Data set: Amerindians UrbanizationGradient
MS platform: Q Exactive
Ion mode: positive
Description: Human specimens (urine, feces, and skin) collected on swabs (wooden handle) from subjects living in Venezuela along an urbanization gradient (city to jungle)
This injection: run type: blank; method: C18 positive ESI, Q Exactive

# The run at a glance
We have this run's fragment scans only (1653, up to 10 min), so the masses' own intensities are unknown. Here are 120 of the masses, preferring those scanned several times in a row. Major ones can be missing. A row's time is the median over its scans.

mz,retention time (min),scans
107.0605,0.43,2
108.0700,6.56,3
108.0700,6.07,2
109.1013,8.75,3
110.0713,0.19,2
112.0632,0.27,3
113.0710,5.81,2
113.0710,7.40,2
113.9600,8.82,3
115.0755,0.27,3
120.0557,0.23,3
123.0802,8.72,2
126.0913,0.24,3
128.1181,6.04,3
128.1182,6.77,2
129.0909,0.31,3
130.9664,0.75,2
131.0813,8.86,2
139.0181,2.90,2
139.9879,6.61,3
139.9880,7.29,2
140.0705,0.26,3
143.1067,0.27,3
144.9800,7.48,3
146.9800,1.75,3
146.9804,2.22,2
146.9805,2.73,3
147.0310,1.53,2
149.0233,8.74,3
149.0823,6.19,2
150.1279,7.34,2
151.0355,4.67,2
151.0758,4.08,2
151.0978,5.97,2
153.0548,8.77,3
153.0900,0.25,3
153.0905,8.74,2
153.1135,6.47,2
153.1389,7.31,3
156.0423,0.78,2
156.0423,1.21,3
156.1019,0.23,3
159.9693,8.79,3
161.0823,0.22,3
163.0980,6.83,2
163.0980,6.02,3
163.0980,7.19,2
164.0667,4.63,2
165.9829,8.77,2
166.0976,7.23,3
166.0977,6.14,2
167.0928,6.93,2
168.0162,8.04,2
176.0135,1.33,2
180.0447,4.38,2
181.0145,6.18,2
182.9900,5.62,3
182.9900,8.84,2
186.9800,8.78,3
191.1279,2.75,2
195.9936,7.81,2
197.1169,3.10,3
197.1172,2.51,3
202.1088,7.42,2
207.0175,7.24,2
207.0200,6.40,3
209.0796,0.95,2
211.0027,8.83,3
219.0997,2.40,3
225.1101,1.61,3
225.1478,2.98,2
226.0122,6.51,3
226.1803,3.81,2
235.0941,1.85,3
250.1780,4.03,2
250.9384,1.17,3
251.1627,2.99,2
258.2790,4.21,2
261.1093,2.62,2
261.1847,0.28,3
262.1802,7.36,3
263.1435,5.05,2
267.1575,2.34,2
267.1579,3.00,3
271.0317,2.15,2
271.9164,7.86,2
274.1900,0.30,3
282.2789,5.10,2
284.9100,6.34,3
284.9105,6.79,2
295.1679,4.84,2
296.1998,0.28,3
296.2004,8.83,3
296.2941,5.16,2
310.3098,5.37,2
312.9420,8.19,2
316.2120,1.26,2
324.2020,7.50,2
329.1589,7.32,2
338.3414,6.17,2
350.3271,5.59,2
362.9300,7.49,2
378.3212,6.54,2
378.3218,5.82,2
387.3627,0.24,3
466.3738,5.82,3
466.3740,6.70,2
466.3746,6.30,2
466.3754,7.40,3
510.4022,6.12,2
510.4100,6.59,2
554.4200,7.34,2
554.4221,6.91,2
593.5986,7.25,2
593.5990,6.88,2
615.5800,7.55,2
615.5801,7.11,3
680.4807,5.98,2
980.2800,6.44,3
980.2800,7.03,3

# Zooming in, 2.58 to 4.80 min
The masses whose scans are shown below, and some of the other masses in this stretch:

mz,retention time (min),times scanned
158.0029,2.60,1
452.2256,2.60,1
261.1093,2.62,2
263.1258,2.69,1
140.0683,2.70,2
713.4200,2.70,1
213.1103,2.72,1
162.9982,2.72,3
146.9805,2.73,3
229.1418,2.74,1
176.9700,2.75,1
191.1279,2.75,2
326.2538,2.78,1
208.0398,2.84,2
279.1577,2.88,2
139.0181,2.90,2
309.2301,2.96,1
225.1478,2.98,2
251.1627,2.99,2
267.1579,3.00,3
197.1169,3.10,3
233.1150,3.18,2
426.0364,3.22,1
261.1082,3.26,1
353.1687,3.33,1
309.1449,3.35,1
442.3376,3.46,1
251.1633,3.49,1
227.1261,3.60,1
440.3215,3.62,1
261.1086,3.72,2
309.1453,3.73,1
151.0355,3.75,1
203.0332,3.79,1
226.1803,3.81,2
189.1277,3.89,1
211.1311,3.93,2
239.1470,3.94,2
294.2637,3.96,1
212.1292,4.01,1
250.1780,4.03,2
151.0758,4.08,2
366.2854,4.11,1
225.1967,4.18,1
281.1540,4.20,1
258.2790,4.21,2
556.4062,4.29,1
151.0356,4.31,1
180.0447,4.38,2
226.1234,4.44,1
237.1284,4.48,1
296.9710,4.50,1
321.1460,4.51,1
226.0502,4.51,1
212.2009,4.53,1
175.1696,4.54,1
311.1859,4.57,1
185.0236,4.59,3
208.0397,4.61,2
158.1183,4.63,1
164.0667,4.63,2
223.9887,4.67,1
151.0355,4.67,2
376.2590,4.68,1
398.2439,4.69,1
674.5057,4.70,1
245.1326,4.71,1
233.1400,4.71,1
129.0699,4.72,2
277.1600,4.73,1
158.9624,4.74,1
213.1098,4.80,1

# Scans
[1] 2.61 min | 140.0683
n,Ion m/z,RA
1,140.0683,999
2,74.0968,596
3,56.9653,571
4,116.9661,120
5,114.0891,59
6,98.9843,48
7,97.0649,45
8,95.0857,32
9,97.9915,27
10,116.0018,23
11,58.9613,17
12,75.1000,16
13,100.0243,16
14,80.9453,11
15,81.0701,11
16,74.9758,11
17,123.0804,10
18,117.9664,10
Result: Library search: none. No formula scored well.

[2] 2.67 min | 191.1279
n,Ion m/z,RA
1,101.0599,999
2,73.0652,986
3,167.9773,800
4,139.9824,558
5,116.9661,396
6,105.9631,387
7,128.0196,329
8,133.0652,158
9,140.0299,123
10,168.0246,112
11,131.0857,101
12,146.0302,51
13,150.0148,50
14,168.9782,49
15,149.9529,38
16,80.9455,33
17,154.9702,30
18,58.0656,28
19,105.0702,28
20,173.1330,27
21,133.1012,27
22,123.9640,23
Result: C9H19O4+; most likely C9H18O4 as [M+H]+. No structure assigned. Some main peaks are unassigned, so the spectrum may be mixed.

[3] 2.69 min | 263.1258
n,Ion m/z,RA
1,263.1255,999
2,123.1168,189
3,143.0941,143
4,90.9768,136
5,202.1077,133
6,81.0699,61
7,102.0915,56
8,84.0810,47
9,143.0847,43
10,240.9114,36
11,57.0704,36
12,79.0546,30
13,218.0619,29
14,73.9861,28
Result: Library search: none. No formula scored well. Small ions: 123.1168 C9H15+, 102.0915 C5H12NO+, 84.0810 C5H10N+, 81.0699 C6H9+, 79.0546 C6H7+, 57.0704 C4H9+. Possible markers: 84.0810 (lysine or pipecolate immonium).

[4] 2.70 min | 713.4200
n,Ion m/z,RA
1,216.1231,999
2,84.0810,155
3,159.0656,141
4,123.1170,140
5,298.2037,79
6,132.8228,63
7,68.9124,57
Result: Tentative composition C34H62N2NaO12+. Another ion of the same compound would help confirm this. (p = 0.71).
Fragment ions:
m/z 84.0810 C5H10N+
m/z 123.1170 C9H15+
m/z 159.0656 C7H11O4+
m/z 216.1231 C10H18NO4+

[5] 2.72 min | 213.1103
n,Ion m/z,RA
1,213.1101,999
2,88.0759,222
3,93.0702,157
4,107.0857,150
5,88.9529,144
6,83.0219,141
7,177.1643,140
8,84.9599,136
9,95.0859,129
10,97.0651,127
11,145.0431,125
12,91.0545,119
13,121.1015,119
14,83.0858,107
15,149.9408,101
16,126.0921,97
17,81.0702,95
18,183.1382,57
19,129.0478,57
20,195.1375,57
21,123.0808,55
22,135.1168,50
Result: Comes out with scan 2, and together they fit one molecule, C9H18O4, as [M+H]+ there and [M+Na]+ here. The ion is then C9H18NaO4+.

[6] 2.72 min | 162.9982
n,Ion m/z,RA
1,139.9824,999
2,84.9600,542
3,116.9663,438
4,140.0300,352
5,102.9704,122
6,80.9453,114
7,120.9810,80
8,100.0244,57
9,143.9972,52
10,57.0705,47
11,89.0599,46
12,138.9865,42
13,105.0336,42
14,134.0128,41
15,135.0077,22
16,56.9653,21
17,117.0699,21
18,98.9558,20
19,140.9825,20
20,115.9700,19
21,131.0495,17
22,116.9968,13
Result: Likely inorganic or metal-containing ion. (p = 0.80)

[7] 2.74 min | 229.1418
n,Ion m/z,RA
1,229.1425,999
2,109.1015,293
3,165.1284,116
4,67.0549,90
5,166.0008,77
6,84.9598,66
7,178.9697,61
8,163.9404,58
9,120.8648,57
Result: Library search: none. No formula scored well. Small ions: 109.1015 C8H13+.

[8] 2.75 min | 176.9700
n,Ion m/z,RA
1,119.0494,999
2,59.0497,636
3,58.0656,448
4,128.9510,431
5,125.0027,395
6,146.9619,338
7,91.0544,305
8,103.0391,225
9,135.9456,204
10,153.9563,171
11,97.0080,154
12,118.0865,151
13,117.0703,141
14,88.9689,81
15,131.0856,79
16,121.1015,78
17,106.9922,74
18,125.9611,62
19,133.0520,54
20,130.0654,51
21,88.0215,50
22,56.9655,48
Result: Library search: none. No formula scored well.

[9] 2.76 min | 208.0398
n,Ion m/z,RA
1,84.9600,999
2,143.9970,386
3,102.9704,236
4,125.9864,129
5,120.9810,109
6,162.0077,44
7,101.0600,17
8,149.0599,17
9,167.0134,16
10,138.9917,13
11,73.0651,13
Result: Reads as calcium adduct ion (CaC7H10N3O2+). (p = 0.80)

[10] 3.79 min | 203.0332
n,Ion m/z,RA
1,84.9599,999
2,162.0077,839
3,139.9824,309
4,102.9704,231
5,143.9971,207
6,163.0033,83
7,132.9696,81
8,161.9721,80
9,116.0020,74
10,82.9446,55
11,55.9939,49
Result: Reads as calcium adduct ion (CaC5H11N2O4+). (p = 0.66)

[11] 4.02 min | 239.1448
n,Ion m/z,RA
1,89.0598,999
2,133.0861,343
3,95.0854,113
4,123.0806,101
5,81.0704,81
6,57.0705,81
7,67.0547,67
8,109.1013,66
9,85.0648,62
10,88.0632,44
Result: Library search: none. No formula scored well. Small ions: 123.0806 C8H11O+, 109.1013 C8H13+, 95.0854 C7H11+, 85.0648 C5H9O+, 81.0704 C6H9+, 67.0547 C5H7+, 57.0705 C4H9+.

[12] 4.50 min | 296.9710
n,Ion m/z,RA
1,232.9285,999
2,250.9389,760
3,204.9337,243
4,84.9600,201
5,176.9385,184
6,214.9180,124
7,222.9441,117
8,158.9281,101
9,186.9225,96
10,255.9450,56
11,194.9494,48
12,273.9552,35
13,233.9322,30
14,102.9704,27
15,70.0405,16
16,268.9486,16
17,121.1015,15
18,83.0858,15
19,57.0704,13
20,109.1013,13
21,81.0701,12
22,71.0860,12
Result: Likely inorganic or metal-containing ion. (p = 0.80)

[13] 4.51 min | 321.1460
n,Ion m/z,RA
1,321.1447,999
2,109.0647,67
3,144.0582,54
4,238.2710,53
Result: Tentative composition C19H22NaO3+. Another ion of the same compound would help confirm this. (p = 0.62).
Fragment ions:
m/z 109.0647 C7H9O+
m/z 144.0582 C10H8O+•
m/z 321.1447 C19H22NaO3+ (precursor)

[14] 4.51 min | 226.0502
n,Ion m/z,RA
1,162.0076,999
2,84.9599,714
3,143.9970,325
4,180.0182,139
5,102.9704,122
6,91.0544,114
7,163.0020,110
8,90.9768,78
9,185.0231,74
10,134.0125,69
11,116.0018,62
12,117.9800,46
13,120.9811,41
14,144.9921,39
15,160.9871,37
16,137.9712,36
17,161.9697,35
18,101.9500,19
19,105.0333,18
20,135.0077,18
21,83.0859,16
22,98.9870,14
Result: Reads as calcium adduct ion (CaC7H12N3O3+). (p = 0.79)

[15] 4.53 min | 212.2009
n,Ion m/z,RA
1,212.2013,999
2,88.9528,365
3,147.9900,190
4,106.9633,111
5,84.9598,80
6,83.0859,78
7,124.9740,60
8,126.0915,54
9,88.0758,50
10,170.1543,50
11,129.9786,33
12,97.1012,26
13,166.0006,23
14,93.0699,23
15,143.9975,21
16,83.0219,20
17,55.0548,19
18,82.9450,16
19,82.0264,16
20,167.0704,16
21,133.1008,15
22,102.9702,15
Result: C13H26NO+; most likely C13H25NO as [M+H]+. No structure assigned.

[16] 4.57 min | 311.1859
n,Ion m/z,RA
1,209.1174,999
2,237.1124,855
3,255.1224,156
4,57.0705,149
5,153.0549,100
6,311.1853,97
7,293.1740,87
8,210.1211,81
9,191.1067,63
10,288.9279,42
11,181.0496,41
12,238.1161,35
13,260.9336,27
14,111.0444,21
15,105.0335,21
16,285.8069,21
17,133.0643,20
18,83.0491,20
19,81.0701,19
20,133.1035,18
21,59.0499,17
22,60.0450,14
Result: C17H27O5+; most likely C17H26O5 as [M+H]+. No structure assigned. (p = 0.82).
Fragment ions:
m/z 57.0705 C4H9+
m/z 153.0549 C8H9O3+
m/z 181.0496 C9H9O4+
m/z 191.1067 C12H15O2+
m/z 209.1174 C12H17O3+
m/z 237.1124 C13H17O4+ loss of C4H10O
m/z 255.1224 C13H19O5+ loss of C4H8
m/z 293.1740 C17H25O4+ loss of H2O
m/z 311.1853 C17H27O5+ (precursor)

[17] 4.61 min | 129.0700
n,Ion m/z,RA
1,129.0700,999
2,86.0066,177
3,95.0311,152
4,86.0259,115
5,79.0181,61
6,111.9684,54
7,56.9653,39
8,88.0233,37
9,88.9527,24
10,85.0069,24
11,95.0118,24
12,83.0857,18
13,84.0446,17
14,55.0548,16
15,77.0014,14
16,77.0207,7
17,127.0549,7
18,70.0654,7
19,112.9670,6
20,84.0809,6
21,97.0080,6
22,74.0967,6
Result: Tentative composition C10H9+.

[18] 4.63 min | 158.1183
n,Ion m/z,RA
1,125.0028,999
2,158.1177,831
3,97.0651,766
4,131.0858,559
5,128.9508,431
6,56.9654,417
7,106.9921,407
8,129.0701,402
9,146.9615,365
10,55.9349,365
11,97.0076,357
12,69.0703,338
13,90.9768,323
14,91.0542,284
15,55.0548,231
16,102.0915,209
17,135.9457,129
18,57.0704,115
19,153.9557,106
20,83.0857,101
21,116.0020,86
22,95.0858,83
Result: Tentative composition C8H16NO2+. This scan alone may not settle the call. Some main peaks are unassigned, so the spectrum may be mixed.

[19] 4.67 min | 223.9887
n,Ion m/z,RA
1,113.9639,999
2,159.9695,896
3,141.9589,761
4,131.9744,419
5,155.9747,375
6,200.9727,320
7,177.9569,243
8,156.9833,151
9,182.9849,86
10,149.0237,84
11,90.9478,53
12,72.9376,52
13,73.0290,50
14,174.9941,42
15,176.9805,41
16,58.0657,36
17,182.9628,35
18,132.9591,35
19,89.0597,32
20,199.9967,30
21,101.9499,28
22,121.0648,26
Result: Likely inorganic or metal-containing ion. (p = 0.80)

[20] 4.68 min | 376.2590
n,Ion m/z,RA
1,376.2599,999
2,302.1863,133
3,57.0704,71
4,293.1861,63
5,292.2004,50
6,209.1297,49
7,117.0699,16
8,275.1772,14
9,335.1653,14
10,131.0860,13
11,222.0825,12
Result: [M+H]+ of C21H33N3O3, probably CC(C)(C)C(=O)Nc1cc(NC(=O)C(C)(C)C)cc(NC(=O)C(C)(C)C)c1. (p = 0.75).
Fragment ions:
m/z 57.0704 C4H9+
m/z 117.0699 C9H9+
m/z 131.0860 C10H11+
m/z 209.1297 C11H17N2O2+
m/z 275.1772 C16H23N2O2+
m/z 293.1861 C16H25N2O3+ loss of C5H9N
m/z 302.1863 C17H24N3O2+ loss of C4H10O
m/z 376.2599 C21H34N3O3+ (precursor)
Chance of each structure for C21H33N3O3 [M+H]+:
CC(C)(C)C(=O)Nc1cc(NC(=O)C(C)(C)C)cc(NC(=O)C(C)(C)C)c1, p=0.75
other, p=0.25

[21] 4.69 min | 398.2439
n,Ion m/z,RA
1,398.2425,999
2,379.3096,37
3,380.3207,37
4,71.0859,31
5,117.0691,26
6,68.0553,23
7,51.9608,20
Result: Tentative composition C21H33N3NaO3+. Another ion of the same compound would help confirm this.

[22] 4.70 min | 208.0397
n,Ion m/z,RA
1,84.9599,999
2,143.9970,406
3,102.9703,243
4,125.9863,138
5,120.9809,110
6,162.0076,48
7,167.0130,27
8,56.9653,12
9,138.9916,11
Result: Reads as calcium adduct ion (CaC7H10N3O2+). (p = 0.80)

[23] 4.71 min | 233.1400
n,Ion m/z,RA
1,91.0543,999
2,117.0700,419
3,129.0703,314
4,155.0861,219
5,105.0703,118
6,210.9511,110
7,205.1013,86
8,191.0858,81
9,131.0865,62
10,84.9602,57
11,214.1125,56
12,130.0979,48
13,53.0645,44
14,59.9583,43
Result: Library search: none. No formula scored well.

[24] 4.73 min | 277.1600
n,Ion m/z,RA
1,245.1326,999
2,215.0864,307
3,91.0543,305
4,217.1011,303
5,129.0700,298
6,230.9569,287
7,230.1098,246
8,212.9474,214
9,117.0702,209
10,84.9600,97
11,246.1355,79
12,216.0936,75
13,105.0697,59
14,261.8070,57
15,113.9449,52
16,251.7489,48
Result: Tentative composition C20H21O+. Another ion of the same compound would help confirm this. (p = 0.63).
Fragment ions:
m/z 91.0543 C7H7+
m/z 105.0697 C8H9+
m/z 117.0702 C9H9+
m/z 129.0700 C10H9+
m/z 215.0864 C17H11+
m/z 217.1011 C17H13+ loss of C3H8O
m/z 230.1098 C18H14+•
m/z 245.1326 C19H17+ loss of CH4O

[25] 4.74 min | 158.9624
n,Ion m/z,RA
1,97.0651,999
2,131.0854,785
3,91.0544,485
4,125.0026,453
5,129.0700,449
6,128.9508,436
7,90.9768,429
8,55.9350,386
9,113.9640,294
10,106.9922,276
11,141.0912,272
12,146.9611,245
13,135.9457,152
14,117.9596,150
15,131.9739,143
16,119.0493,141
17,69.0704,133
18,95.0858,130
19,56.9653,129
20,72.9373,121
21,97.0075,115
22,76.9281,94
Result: Likely salt cluster ion. (p = 0.97)

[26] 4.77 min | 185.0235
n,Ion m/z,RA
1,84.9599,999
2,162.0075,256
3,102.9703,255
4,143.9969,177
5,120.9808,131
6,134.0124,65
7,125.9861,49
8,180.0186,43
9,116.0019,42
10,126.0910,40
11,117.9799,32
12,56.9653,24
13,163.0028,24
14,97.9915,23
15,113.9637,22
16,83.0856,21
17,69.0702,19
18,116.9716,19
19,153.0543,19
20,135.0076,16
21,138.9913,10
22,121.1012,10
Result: Reads as calcium adduct ion (CaC5H9N2O3+). (p = 0.93)

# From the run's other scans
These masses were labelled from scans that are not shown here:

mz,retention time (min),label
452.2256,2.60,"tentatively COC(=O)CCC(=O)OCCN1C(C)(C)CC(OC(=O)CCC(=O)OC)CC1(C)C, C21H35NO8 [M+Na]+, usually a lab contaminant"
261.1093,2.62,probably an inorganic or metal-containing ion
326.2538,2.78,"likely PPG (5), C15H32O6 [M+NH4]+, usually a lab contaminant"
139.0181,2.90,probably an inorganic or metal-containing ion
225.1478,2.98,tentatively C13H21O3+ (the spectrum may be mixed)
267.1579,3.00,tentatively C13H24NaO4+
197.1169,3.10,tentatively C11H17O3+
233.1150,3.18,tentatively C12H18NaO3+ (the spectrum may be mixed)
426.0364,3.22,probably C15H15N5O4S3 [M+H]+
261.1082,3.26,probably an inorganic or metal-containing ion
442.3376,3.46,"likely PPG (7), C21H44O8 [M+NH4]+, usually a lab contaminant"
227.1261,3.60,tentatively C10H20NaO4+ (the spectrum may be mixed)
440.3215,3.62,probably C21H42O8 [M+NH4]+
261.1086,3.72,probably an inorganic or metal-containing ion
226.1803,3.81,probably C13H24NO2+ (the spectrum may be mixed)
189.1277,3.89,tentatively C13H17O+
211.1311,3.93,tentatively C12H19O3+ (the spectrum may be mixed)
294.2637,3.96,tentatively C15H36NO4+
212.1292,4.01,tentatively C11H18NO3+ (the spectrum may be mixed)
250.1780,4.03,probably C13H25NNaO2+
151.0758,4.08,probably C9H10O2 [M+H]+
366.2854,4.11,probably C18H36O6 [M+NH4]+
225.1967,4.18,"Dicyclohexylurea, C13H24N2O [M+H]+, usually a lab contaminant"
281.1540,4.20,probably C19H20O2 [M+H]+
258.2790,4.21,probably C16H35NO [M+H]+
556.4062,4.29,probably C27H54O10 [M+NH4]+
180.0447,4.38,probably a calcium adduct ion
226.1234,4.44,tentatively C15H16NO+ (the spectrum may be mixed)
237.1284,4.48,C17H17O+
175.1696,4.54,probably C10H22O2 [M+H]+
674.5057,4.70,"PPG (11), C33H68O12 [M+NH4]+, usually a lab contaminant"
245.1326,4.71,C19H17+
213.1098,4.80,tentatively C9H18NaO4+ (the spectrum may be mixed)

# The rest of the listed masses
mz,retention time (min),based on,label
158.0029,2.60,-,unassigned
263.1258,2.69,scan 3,unassigned
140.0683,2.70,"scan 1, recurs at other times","unassigned (perhaps background, or a peak's tail)"
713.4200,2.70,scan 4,tentatively C34H62N2NaO12+
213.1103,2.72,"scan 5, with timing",probably [M+Na]+ of the molecule that gives 191.1279 (C9H18O4)
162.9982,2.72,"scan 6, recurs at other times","probably an inorganic or metal-containing ion (perhaps background, or a peak's tail)"
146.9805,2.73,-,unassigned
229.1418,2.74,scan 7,unassigned
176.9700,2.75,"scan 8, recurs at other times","unassigned (perhaps background, or a peak's tail)"
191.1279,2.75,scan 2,probably C9H18O4 [M+H]+ (the spectrum may be mixed)
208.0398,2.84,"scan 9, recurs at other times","probably a calcium adduct ion (perhaps background, or a peak's tail)"
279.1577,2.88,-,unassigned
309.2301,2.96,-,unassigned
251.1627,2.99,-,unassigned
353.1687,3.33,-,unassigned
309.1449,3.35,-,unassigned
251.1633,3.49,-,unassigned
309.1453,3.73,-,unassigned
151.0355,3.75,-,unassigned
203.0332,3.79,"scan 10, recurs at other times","probably a calcium adduct ion (perhaps background, or a peak's tail)"
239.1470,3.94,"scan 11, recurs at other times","unassigned (perhaps background, or a peak's tail)"
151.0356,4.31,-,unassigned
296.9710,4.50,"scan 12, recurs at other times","probably an inorganic or metal-containing ion (perhaps background, or a peak's tail)"
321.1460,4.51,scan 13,tentatively C19H22NaO3+
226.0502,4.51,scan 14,probably a calcium adduct ion
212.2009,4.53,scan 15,probably C13H25NO [M+H]+
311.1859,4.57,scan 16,probably C17H26O5 [M+H]+
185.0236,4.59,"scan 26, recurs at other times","probably a calcium adduct ion (perhaps background, or a peak's tail)"
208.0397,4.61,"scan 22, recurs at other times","probably a calcium adduct ion (perhaps background, or a peak's tail)"
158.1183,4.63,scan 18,tentatively C8H16NO2+ (the spectrum may be mixed)
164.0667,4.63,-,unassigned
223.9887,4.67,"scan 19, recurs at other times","probably an inorganic or metal-containing ion (perhaps background, or a peak's tail)"
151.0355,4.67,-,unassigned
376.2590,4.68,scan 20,"likely CC(C)(C)C(=O)Nc1cc(NC(=O)C(C)(C)C)cc(NC(=O)C(C)(C)C)c1, C21H33N3O3 [M+H]+, usually a lab contaminant"
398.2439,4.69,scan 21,tentatively C21H33N3NaO3+
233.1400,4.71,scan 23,unassigned
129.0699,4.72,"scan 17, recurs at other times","tentatively C10H9+ (perhaps background, or a peak's tail)"
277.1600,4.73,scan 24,tentatively C20H21O+
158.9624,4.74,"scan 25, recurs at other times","probably a salt cluster ion (perhaps background, or a peak's tail)"

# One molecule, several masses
- At 2.75 min, 2 masses probably come from one molecule, C9H18O4: 191.1279 [M+H]+ and 213.1103 [M+Na]+.